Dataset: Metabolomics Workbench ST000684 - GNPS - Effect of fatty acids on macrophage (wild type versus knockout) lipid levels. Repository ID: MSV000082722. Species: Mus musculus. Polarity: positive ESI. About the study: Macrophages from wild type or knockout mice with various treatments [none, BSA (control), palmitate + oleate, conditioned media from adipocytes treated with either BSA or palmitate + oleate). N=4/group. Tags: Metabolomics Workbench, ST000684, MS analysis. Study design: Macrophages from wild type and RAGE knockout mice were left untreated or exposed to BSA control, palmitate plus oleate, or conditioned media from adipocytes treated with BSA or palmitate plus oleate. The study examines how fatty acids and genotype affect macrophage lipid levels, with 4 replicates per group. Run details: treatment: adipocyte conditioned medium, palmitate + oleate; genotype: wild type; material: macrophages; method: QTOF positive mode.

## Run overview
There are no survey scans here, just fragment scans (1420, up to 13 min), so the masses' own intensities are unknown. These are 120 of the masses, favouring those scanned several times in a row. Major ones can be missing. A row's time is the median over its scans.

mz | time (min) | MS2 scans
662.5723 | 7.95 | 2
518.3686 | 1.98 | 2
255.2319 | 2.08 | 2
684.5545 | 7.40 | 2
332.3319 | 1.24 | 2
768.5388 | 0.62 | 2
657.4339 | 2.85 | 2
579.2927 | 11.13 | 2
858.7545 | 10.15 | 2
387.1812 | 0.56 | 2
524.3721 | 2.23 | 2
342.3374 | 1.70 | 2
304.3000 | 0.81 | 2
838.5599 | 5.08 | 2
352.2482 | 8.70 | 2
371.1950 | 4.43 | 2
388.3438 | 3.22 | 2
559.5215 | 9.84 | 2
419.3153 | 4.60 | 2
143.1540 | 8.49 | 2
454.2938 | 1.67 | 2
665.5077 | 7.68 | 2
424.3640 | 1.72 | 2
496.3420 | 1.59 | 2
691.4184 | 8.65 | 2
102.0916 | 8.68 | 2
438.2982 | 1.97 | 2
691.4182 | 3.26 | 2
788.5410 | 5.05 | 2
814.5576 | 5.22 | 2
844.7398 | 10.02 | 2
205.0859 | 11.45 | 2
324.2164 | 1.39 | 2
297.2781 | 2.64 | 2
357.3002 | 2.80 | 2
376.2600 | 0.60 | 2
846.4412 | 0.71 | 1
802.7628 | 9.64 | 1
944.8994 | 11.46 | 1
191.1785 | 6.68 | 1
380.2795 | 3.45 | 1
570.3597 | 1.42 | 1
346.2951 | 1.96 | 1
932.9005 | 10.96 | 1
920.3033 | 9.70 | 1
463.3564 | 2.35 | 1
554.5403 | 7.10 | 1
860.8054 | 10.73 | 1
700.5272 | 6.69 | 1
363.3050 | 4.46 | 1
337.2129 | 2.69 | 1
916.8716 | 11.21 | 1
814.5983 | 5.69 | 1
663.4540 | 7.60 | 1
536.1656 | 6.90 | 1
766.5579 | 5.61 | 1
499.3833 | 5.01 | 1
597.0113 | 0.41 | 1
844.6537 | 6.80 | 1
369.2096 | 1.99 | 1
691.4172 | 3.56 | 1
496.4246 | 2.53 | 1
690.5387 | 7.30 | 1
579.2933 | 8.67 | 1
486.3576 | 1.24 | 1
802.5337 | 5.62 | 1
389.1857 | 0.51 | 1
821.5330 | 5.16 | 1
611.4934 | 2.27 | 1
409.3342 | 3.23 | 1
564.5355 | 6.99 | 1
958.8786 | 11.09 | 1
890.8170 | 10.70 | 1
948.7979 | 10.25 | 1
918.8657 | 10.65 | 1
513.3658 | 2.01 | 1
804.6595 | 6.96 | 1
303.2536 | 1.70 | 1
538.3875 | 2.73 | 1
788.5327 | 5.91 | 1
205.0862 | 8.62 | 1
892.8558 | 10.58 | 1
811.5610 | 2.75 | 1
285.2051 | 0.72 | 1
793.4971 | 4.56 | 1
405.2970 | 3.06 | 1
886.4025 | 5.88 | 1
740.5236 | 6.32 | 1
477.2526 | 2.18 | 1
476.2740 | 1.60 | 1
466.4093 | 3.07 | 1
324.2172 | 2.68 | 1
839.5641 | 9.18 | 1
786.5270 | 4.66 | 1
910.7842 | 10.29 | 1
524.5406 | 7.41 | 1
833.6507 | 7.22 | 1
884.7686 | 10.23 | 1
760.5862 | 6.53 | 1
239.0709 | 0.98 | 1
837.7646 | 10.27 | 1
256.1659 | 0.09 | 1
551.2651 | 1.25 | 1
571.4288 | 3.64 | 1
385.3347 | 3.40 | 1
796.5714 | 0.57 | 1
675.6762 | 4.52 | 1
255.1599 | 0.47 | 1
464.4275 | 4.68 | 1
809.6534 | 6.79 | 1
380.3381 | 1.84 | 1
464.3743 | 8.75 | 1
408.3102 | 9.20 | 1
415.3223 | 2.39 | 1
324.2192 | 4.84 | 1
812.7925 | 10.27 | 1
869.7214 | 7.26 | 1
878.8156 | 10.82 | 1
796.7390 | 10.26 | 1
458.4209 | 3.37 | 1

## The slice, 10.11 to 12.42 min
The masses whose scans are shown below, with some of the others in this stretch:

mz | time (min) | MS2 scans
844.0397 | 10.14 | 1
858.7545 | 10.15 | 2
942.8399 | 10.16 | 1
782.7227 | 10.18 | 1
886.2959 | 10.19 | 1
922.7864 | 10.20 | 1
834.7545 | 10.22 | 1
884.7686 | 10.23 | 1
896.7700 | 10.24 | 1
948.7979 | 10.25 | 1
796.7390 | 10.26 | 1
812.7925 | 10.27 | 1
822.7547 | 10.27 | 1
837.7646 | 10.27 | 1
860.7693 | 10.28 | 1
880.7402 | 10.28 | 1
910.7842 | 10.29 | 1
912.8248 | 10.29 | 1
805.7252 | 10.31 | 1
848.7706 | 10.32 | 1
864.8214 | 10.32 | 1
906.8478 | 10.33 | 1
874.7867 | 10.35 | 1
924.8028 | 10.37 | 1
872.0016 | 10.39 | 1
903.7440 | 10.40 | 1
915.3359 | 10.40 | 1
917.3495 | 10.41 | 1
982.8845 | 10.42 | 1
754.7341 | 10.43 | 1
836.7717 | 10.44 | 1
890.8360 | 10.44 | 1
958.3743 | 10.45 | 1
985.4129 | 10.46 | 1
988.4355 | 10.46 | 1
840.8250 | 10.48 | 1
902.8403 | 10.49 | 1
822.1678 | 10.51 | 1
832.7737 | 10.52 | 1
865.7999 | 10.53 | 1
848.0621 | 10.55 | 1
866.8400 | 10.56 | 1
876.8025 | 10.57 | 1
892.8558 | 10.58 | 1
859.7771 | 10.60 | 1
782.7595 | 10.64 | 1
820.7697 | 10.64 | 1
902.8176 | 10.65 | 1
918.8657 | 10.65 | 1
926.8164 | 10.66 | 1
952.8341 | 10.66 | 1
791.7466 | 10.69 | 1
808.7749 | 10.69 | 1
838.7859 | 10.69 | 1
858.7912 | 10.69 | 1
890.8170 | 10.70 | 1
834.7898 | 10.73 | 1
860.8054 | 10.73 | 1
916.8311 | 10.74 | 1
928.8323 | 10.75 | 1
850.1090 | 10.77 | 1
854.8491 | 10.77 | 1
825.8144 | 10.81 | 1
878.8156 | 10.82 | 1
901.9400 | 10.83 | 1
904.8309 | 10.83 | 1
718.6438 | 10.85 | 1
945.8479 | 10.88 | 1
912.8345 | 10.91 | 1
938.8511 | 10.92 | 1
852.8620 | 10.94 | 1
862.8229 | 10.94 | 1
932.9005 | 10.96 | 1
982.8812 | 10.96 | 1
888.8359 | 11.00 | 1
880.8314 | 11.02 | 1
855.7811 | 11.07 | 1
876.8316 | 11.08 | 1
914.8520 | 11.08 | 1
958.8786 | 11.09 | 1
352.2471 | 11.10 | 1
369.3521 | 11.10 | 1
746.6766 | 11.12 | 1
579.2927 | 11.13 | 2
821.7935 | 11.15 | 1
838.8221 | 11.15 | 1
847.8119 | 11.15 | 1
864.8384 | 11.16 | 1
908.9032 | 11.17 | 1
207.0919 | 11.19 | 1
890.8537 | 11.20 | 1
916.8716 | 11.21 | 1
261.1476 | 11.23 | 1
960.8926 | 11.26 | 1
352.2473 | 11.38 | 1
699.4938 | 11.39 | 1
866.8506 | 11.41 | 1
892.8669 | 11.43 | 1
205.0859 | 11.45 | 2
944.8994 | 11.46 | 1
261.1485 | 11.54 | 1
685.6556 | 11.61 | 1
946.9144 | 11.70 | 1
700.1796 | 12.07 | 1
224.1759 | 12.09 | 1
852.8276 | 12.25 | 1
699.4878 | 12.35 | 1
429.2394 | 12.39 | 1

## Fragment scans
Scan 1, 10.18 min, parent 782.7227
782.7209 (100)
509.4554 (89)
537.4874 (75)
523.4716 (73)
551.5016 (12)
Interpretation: triacylglycerol; TG 45:0; C48H92O6; [M+NH4]+. Only the total of carbons and double bonds is known.
Peak formulas, by exact mass:
- 509.4554: C32H61O4+
- 523.4716: C33H63O4+
- 537.4874: C34H65O4+
- 551.5016: C35H67O4+
- 782.7209: precursor

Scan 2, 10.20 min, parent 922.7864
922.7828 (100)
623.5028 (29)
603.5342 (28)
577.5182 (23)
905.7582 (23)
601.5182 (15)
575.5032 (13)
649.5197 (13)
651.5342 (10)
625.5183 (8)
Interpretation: Level 3: TG 56:7 | C59H100O6 | [M+NH4]+.
Peak formulas, by exact mass:
- 575.5032: C37H67O4+
- 577.5182: C37H69O4+
- 601.5182: C39H69O4+
- 603.5342: C39H71O4+
- 623.5028: C41H67O4+
- 625.5183: C41H69O4+
- 649.5197: C43H69O4+
- 651.5342: C43H71O4+
- 905.7582: C59H101O6+ (loss of NH3)
- 922.7828: precursor

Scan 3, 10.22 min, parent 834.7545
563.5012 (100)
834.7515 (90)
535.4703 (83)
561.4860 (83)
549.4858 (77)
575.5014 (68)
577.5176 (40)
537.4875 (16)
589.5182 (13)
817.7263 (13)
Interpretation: Lipid: TG 49:2 (C52H96O6, [M+NH4]+).
Peak formulas, by exact mass:
- 535.4703: C34H63O4+
- 537.4875: C34H65O4+
- 549.4858: C35H65O4+
- 561.4860: C36H65O4+
- 563.5012: C36H67O4+
- 575.5014: C37H67O4+
- 577.5176: C37H69O4+
- 589.5182: C38H69O4+
- 817.7263: C52H97O6+ (loss of NH3)
- 834.7515: precursor

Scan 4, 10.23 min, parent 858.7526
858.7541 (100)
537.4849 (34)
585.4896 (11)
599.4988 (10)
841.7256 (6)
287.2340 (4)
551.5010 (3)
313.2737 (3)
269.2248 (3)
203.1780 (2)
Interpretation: [M+NH4]+ of TG 51:4, C54H96O6 (rule-based lipid annotation).
Peak formulas, by exact mass:
- 203.1780: C15H23+
- 269.2248: C20H29+
- 313.2737: C19H37O3+
- 537.4849: C34H65O4+
- 551.5010: C35H67O4+
- 585.4896: C38H65O4+
- 841.7256: C54H97O6+ (loss of NH3)
- 858.7541: precursor

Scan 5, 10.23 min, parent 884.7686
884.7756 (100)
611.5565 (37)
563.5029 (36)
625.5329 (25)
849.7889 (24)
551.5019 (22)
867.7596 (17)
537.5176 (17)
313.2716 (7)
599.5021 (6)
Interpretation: triacylglycerol; TG 53:5; C56H98O6; [M+NH4]+. Only the total of carbons and double bonds is known.
Peak formulas, by exact mass:
- 313.2716: C19H37O3+
- 551.5019: C35H67O4+
- 563.5029: C36H67O4+
- 599.5021: C39H67O4+
- 884.7756: precursor

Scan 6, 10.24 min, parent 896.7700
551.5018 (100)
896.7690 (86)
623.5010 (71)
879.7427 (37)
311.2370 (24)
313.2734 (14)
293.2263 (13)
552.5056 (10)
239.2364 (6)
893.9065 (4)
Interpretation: Lipid: TG 54:6 (C57H98O6, [M+NH4]+).
Peak formulas, by exact mass:
- 239.2364: C16H31O+
- 293.2263: C22H29+
- 311.2370: C22H31O+
- 313.2734: C19H37O3+
- 551.5018: C35H67O4+
- 623.5010: C41H67O4+
- 879.7427: C57H99O6+ (loss of NH3)
- 896.7690: precursor

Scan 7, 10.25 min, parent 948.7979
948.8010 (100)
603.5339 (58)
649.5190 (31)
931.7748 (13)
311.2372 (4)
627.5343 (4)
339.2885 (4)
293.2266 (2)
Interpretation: [M+NH4]+ of TG 58:8, C61H102O6 (rule-based lipid annotation).
Peak formulas, by exact mass:
- 311.2372: C22H31O+
- 339.2885: C21H39O3+
- 603.5339: C39H71O4+
- 627.5343: C41H71O4+
- 649.5190: C43H69O4+
- 931.7748: C61H103O6+ (loss of NH3)
- 948.8010: precursor

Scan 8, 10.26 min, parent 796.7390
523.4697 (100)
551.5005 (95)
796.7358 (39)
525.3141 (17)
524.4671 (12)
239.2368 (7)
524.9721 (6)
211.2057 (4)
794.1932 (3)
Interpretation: [M+NH4]+ of TG 46:0, C49H94O6 (rule-based lipid annotation).
Peak formulas, by exact mass:
- 211.2057: C14H27O+
- 239.2368: C16H31O+
- 523.4697: C33H63O4+
- 524.4671: C32H62NO4+
- 551.5005: C35H67O4+
- 796.7358: precursor

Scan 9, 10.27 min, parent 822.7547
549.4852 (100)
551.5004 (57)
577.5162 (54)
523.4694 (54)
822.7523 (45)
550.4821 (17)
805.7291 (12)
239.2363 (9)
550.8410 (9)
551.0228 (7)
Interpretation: triacylglycerol; TG 48:1; C51H96O6; [M+NH4]+.
Peak formulas, by exact mass:
- 239.2363: C16H31O+
- 523.4694: C33H63O4+
- 549.4852: C35H65O4+
- 550.4821: C34H64NO4+
- 551.5004: C35H67O4+
- 577.5162: C37H69O4+
- 805.7291: C51H97O6+ (loss of NH3)
- 822.7523: precursor

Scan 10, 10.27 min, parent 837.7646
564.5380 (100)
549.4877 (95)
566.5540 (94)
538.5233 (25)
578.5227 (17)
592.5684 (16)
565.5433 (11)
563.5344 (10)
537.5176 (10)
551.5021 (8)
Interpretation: The ion is C51H101N2O6+. Another ion of the same compound would help confirm this.
Peak formulas, by exact mass:
- 549.4877: C35H65O4+
- 551.5021: C35H67O4+
- 564.5380: C36H70NO3+
- 592.5684: C38H74NO3+

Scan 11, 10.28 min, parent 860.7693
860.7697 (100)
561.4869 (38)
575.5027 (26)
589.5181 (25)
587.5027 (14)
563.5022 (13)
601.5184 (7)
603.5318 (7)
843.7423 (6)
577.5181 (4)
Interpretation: triacylglycerol; TG 51:3; C54H98O6; [M+NH4]+. Only the total of carbons and double bonds is known.
Peak formulas, by exact mass:
- 561.4869: C36H65O4+
- 563.5022: C36H67O4+
- 575.5027: C37H67O4+
- 577.5181: C37H69O4+
- 587.5027: C38H67O4+
- 589.5181: C38H69O4+
- 601.5184: C39H69O4+
- 603.5318: C39H71O4+
- 843.7423: C54H99O6+ (loss of NH3)
- 860.7697: precursor

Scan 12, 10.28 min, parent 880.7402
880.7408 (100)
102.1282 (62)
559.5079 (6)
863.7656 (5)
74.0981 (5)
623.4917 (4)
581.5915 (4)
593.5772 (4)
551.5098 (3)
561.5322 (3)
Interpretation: Ion formula probably C54H99NNaO6+. Another ion of the same compound would help confirm this.
Peak formulas, by exact mass:
- 102.1282: C6H16N+
- 880.7408: precursor

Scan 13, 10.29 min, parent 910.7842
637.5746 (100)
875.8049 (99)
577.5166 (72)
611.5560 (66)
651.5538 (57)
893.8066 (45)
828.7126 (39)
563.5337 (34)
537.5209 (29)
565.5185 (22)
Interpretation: Ion C58H104NO6+, likely [M+NH4]+ of C58H100O6; structure open. Likely class: Glycerolipids.
Peak formulas, by exact mass:
- 537.5209: C35H69O3+
- 565.5185: C36H69O4+
- 577.5166: C37H69O4+
- 637.5746: C40H77O5+
- 651.5538: C40H75O6+

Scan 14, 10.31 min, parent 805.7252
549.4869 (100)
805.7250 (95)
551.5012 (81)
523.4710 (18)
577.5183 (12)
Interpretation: Comes out with scan 9, and together they fit one molecule, C51H96O6, as [M+NH4]+ there and [M+H]+ here. The ion is then C51H97O6+.
Peak formulas, by exact mass:
- 523.4710: C33H63O4+
- 549.4869: C35H65O4+
- 551.5012: C35H67O4+
- 577.5183: C37H69O4+
- 805.7250: precursor

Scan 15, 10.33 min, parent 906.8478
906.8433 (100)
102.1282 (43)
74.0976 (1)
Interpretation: The ion is C57H112NO6+. A better scan would help confirm this.

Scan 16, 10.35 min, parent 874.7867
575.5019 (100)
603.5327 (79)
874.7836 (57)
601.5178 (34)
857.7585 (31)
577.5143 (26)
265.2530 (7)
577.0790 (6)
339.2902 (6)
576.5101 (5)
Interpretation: triacylglycerol; TG 52:3; C55H100O6; [M+NH4]+. Only the total of carbons and double bonds is known.
Peak formulas, by exact mass:
- 265.2530: C18H33O+
- 339.2902: C21H39O3+
- 575.5019: C37H67O4+
- 601.5178: C39H69O4+
- 603.5327: C39H71O4+
- 857.7585: C55H101O6+ (loss of NH3)
- 874.7836: precursor

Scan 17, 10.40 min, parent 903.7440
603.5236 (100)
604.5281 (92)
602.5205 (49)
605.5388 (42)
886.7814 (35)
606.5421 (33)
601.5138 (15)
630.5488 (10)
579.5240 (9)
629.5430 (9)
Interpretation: The ion is C57H100NaO6+. Another ion of the same compound would help confirm this.

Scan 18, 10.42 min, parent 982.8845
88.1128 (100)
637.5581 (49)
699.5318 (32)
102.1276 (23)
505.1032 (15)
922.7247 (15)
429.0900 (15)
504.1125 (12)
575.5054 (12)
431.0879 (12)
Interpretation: By mass alone: 102.1276 C6H16N+, 88.1128 C5H14N+.

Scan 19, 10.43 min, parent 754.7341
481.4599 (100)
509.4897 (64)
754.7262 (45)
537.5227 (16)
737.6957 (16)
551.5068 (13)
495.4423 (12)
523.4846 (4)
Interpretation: Ion formula probably C47H96NO5+.
Peak formulas, by exact mass:
- 481.4599: C31H61O3+
- 509.4897: C33H65O3+
- 537.5227: C35H69O3+
- 754.7262: precursor

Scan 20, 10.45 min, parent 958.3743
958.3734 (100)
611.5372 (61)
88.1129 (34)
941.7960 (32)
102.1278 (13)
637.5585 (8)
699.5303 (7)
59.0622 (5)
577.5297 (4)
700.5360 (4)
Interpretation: By mass alone: 102.1278 C6H16N+, 88.1129 C5H14N+.

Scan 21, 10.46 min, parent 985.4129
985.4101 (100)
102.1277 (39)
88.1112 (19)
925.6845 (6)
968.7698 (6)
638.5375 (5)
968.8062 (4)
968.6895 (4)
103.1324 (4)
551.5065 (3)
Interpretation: By mass alone: 102.1277 C6H16N+, 88.1112 C5H14N+.

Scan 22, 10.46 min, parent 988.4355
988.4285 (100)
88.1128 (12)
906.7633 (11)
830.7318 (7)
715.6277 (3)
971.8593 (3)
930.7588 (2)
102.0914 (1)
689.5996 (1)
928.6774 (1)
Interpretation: By mass alone: 102.0914 C5H12NO+, 88.1128 C5H14N+.

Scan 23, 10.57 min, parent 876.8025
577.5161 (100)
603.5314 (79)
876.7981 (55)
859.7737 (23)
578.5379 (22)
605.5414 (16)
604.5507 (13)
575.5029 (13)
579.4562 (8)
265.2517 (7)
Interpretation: Lipid: TG 52:2 (C55H102O6, [M+NH4]+).
Peak formulas, by exact mass:
- 265.2517: C18H33O+
- 575.5029: C37H67O4+
- 577.5161: C37H69O4+
- 603.5314: C39H71O4+
- 604.5507: C35H74NO6+
- 859.7737: C55H103O6+ (loss of NH3)
- 876.7981: precursor

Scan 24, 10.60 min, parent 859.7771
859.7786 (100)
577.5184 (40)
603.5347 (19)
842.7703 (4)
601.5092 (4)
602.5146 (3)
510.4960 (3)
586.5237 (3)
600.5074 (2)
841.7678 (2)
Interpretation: Elutes with scan 23, and the two masses fit one molecule, C55H102O6, as [M+NH4]+ there and [M+H]+ here. The ion is then C55H103O6+.
Peak formulas, by exact mass:
- 577.5184: C37H69O4+
- 603.5347: C39H71O4+
- 841.7678: C55H101O5+ (loss of H2O)
- 842.7703: C55H102O5+•
- 859.7786: precursor

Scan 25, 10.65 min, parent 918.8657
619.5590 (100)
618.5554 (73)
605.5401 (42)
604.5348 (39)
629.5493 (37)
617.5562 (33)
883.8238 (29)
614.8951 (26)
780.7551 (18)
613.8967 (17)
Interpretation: Unknown.

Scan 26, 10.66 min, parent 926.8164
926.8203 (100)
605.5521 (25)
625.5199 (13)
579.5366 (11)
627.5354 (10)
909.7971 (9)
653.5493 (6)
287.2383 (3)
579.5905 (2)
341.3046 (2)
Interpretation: The ion is C59H108NO6+.
Peak formulas, by exact mass:
- 287.2383: C20H31O+
- 341.3046: C21H41O3+
- 605.5521: C39H73O4+
- 625.5199: C41H69O4+
- 627.5354: C41H71O4+
- 653.5493: C43H73O4+
- 926.8203: precursor

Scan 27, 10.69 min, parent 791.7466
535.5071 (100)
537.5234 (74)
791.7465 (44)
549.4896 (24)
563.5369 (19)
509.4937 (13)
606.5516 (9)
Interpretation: Ion C51H99O5+, likely [M+H]+ of C51H98O5; structure open.
Peak formulas, by exact mass:
- 509.4937: C33H65O3+
- 535.5071: C35H67O3+
- 537.5234: C35H69O3+
- 549.4896: C35H65O4+
- 563.5369: C37H71O3+
- 791.7465: precursor

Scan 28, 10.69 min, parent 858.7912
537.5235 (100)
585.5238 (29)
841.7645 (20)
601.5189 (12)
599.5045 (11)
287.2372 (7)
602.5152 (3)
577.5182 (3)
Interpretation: Ion formula probably C55H104NO5+.
Peak formulas, by exact mass:
- 287.2372: C20H31O+
- 537.5235: C35H69O3+
- 585.5238: C39H69O3+
- 601.5189: C39H69O4+
- 841.7645: C55H101O5+ (loss of NH3)

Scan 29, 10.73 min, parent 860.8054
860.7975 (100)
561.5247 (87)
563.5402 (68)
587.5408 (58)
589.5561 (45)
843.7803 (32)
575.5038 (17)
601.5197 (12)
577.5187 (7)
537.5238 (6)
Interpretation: Formula C55H102O5 ([M+NH4]+), rings plus double bonds: 5. No structure assigned.
Peak formulas, by exact mass:
- 537.5238: C35H69O3+
- 561.5247: C37H69O3+
- 563.5402: C37H71O3+
- 575.5038: C37H67O4+
- 577.5187: C37H69O4+
- 587.5408: C39H71O3+
- 589.5561: C39H73O3+
- 843.7803: C55H103O5+ (loss of NH3)
- 860.7975: precursor

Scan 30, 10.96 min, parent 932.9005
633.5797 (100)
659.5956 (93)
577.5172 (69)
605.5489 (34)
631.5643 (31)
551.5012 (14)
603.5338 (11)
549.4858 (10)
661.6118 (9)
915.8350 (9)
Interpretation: Ion formula probably C60H118NO5+. Another ion of the same compound would help confirm this.
Peak formulas, by exact mass:
- 549.4858: C35H65O4+
- 551.5012: C35H67O4+
- 577.5172: C37H69O4+
- 605.5489: C39H73O4+
- 633.5797: C41H77O4+
- 661.6118: C43H81O4+

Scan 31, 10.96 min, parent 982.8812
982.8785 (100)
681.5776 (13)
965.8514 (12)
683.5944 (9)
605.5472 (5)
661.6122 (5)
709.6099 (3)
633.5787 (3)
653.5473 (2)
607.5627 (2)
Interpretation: Lipid: TG 60:5 (C63H112O6, [M+NH4]+).
Peak formulas, by exact mass:
- 605.5472: C39H73O4+
- 607.5627: C39H75O4+
- 633.5787: C41H77O4+
- 653.5473: C43H73O4+
- 661.6122: C43H81O4+
- 681.5776: C45H77O4+
- 683.5944: C45H79O4+
- 709.6099: C47H81O4+
- 965.8514: C63H113O6+ (loss of NH3)
- 982.8785: precursor

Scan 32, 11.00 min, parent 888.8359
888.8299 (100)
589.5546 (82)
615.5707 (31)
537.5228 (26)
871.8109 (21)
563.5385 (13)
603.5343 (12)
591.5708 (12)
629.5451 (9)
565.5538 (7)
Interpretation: [M+NH4]+ of C57H106O5. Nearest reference: TG O-54:3; the fit is partial.
Peak formulas, by exact mass:
- 563.5385: C37H71O3+
- 589.5546: C39H73O3+
- 603.5343: C39H71O4+
- 871.8109: C57H107O5+ (loss of NH3)
- 888.8299: precursor

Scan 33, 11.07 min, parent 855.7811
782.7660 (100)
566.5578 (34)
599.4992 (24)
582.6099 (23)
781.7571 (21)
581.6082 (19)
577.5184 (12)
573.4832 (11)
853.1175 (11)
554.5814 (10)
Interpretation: Ion formula probably C54H104NaO5+. Another ion of the same compound would help confirm this.

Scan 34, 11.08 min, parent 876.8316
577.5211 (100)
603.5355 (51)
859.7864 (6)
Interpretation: Ion C56H110NO5+, likely [M+NH4]+ of C56H106O5; structure open.
Peak formulas, by exact mass:
- 577.5211: C37H69O4+

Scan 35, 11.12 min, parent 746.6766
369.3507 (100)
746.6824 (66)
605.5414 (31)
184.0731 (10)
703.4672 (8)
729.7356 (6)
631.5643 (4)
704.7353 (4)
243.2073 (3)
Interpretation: Lipid: CE 24:4 (C51H84O2, [M+NH4]+). Double-bond position and branching are not determined.
Peak formulas, by exact mass:
- 369.3507: C27H45+
- 746.6824: precursor

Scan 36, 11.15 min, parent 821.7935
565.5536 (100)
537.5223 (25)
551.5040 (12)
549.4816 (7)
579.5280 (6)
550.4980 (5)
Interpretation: Ion formula probably C53H105O5+.
Peak formulas, by exact mass:
- 537.5223: C35H69O3+
- 551.5040: C35H67O4+
- 565.5536: C37H73O3+

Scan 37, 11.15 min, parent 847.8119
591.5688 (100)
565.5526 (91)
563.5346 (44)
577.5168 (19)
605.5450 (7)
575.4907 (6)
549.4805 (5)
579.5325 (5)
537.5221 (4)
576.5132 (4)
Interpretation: Ion C55H107O5+, likely [M+H]+ of C55H106O5; structure open. Likely class: Glycerolipids.
Peak formulas, by exact mass:
- 537.5221: C35H69O3+
- 565.5526: C37H73O3+
- 577.5168: C37H69O4+
- 579.5325: C37H71O4+
- 591.5688: C39H75O3+

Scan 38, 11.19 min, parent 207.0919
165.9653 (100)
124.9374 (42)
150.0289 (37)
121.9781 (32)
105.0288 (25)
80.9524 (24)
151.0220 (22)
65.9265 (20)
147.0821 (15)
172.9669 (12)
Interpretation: Likely calcium adduct ion: CaC8H18NONa+.

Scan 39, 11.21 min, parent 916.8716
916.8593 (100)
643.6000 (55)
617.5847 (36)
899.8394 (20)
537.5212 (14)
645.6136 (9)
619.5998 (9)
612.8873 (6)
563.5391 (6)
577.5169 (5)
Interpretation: Ion C59H114NO5+, likely [M+NH4]+ of C59H110O5; structure open.
Peak formulas, by exact mass:
- 537.5212: C35H69O3+
- 563.5391: C37H71O3+
- 577.5169: C37H69O4+
- 617.5847: C41H77O3+
- 619.5998: C41H79O3+
- 643.6000: C43H79O3+
- 645.6136: C43H81O3+
- 899.8394: C59H111O5+ (loss of NH3)
- 916.8593: precursor

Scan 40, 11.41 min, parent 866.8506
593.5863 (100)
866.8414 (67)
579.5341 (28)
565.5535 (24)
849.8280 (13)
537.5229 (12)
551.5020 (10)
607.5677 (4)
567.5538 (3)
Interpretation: C55H108O5, seen as [M+NH4]+: TG O-52:0.
Peak formulas, by exact mass:
- 565.5535: C37H73O3+
- 593.5863: C39H77O3+

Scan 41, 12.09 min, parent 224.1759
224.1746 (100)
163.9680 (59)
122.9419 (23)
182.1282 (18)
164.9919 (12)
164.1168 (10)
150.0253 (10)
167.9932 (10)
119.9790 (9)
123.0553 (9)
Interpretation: Mass differences fit C3H6 to 182.1282.

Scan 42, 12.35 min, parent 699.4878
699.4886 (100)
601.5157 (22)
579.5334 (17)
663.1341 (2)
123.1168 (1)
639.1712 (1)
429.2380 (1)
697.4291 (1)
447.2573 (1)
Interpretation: Ion C37H73NaO8P+, likely [M+Na]+ of C37H73O8P; structure open.
Peak formulas, by exact mass:
- 123.1168: C9H15+
- 579.5334: C35H72NaO4+
- 601.5157: C37H70NaO4+ (loss of H3PO4)
- 699.4886: precursor

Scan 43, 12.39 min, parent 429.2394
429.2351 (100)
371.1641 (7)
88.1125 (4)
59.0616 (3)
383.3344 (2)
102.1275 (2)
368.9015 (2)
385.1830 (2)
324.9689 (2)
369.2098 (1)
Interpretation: By mass alone: 102.1275 C6H16N+, 88.1125 C5H14N+.

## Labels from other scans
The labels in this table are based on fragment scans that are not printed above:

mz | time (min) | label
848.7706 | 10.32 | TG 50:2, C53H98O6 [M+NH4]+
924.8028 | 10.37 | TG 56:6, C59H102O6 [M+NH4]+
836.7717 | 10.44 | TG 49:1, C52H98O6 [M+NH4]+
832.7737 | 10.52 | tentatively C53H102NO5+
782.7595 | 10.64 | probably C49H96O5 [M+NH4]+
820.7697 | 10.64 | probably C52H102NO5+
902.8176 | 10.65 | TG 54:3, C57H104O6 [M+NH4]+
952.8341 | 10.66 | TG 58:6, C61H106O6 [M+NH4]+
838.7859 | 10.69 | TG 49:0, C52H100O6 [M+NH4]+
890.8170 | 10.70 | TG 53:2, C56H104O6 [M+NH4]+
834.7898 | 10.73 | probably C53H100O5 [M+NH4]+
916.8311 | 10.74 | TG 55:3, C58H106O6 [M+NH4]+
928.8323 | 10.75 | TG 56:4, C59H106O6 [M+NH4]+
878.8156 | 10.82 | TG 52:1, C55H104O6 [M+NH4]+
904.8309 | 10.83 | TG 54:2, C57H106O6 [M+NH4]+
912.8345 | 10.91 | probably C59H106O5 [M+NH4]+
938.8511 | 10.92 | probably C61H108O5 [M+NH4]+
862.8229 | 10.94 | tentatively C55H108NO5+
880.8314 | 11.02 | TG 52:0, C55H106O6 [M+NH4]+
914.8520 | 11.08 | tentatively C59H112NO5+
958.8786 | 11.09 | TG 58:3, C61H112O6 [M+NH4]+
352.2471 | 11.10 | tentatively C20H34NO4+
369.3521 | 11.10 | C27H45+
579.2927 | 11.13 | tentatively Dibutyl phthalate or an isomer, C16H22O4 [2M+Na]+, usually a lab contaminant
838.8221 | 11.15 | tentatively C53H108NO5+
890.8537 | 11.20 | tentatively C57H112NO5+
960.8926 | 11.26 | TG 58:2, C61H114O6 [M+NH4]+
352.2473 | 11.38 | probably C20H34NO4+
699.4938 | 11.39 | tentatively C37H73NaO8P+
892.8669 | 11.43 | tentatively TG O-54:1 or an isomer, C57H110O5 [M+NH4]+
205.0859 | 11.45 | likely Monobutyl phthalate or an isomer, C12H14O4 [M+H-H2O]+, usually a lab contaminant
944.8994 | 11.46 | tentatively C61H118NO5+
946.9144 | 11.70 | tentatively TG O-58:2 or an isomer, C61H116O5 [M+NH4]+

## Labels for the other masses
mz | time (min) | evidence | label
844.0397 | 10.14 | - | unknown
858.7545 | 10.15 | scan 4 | TG 51:4, C54H96O6 [M+NH4]+
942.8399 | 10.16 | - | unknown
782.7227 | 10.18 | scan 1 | TG 45:0, C48H92O6 [M+NH4]+
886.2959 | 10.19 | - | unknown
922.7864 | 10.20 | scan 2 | TG 56:7, C59H100O6 [M+NH4]+
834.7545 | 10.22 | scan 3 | TG 49:2, C52H96O6 [M+NH4]+
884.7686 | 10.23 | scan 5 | TG 53:5, C56H98O6 [M+NH4]+
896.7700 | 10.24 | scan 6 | TG 54:6, C57H98O6 [M+NH4]+
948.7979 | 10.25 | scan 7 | TG 58:8, C61H102O6 [M+NH4]+
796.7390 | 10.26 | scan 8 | TG 46:0, C49H94O6 [M+NH4]+
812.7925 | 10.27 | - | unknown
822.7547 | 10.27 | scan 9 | TG 48:1, C51H96O6 [M+NH4]+
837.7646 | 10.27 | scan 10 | probably C51H101N2O6+
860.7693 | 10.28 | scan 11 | TG 51:3, C54H98O6 [M+NH4]+
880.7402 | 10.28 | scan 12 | tentatively C54H99NNaO6+
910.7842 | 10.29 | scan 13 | probably C58H100O6 [M+NH4]+
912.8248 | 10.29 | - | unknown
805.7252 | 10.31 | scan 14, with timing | probably [M+H]+ of the molecule that gives 822.7547 (TG 48:1)
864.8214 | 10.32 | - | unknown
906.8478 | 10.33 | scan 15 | probably C57H112NO6+
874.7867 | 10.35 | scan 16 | TG 52:3, C55H100O6 [M+NH4]+
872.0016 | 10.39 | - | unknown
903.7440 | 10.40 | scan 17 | probably C57H100NaO6+
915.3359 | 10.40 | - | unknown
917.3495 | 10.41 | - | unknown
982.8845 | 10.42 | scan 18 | unknown
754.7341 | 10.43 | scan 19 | tentatively C47H96NO5+
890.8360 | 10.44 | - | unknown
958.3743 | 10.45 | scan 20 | unknown
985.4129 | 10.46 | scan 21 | unknown
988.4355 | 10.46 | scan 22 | unknown
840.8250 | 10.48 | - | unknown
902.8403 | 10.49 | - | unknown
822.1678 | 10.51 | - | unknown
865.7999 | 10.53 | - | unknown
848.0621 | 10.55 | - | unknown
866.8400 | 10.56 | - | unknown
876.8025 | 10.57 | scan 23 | TG 52:2, C55H102O6 [M+NH4]+
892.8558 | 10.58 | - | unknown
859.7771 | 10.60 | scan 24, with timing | probably [M+H]+ of the molecule that gives 876.8025 (TG 52:2)
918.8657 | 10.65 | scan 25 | unknown
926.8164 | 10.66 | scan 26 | C59H108NO6+
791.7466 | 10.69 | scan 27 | probably C51H98O5 [M+H]+
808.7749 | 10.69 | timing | probably [M+NH4]+ of the molecule that gives 791.7466 (C51H98O5)
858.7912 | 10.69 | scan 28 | tentatively C55H104NO5+
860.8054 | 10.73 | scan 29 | probably C55H102O5 [M+NH4]+
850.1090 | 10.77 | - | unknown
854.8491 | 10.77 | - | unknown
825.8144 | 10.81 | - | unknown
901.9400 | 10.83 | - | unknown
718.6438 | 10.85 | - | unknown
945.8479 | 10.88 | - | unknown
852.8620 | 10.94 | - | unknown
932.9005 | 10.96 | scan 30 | tentatively C60H118NO5+
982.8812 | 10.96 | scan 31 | TG 60:5, C63H112O6 [M+NH4]+
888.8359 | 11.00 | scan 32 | tentatively TG O-54:3 or an isomer, C57H106O5 [M+NH4]+
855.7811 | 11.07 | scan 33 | tentatively C54H104NaO5+
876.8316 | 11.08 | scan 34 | probably C56H106O5 [M+NH4]+
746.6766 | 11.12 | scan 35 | CE 24:4, C51H84O2 [M+NH4]+
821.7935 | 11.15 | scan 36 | tentatively C53H105O5+
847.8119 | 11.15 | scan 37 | probably C55H106O5 [M+H]+
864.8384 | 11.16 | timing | probably [M+NH4]+ of the molecule that gives 847.8119 (C55H106O5)
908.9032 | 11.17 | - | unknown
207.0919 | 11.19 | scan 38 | probably a calcium adduct ion
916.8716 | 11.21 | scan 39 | probably C59H110O5 [M+NH4]+
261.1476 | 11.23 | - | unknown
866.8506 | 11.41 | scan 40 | putatively TG O-52:0, C55H108O5 [M+NH4]+
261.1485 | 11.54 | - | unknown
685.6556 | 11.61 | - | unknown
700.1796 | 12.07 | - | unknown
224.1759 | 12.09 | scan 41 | unknown
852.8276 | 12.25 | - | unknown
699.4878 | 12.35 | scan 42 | probably C37H73O8P [M+Na]+
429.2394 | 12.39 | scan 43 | unknown

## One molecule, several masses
- At 10.27 min, 2 masses probably come from one molecule, TG 48:1 (C51H96O6): 822.7547 [M+NH4]+ and 805.7252 [M+H]+.
- At 10.57 min, 2 masses probably come from one molecule, TG 52:2 (C55H102O6): 876.8025 [M+NH4]+ and 859.7771 [M+H]+.
- At 10.69 min, 2 masses probably come from one molecule, C51H98O5: 791.7466 [M+H]+ and 808.7749 [M+NH4]+.
- At 11.15 min, 2 masses probably come from one molecule, C55H106O5: 847.8119 [M+H]+ and 864.8384 [M+NH4]+.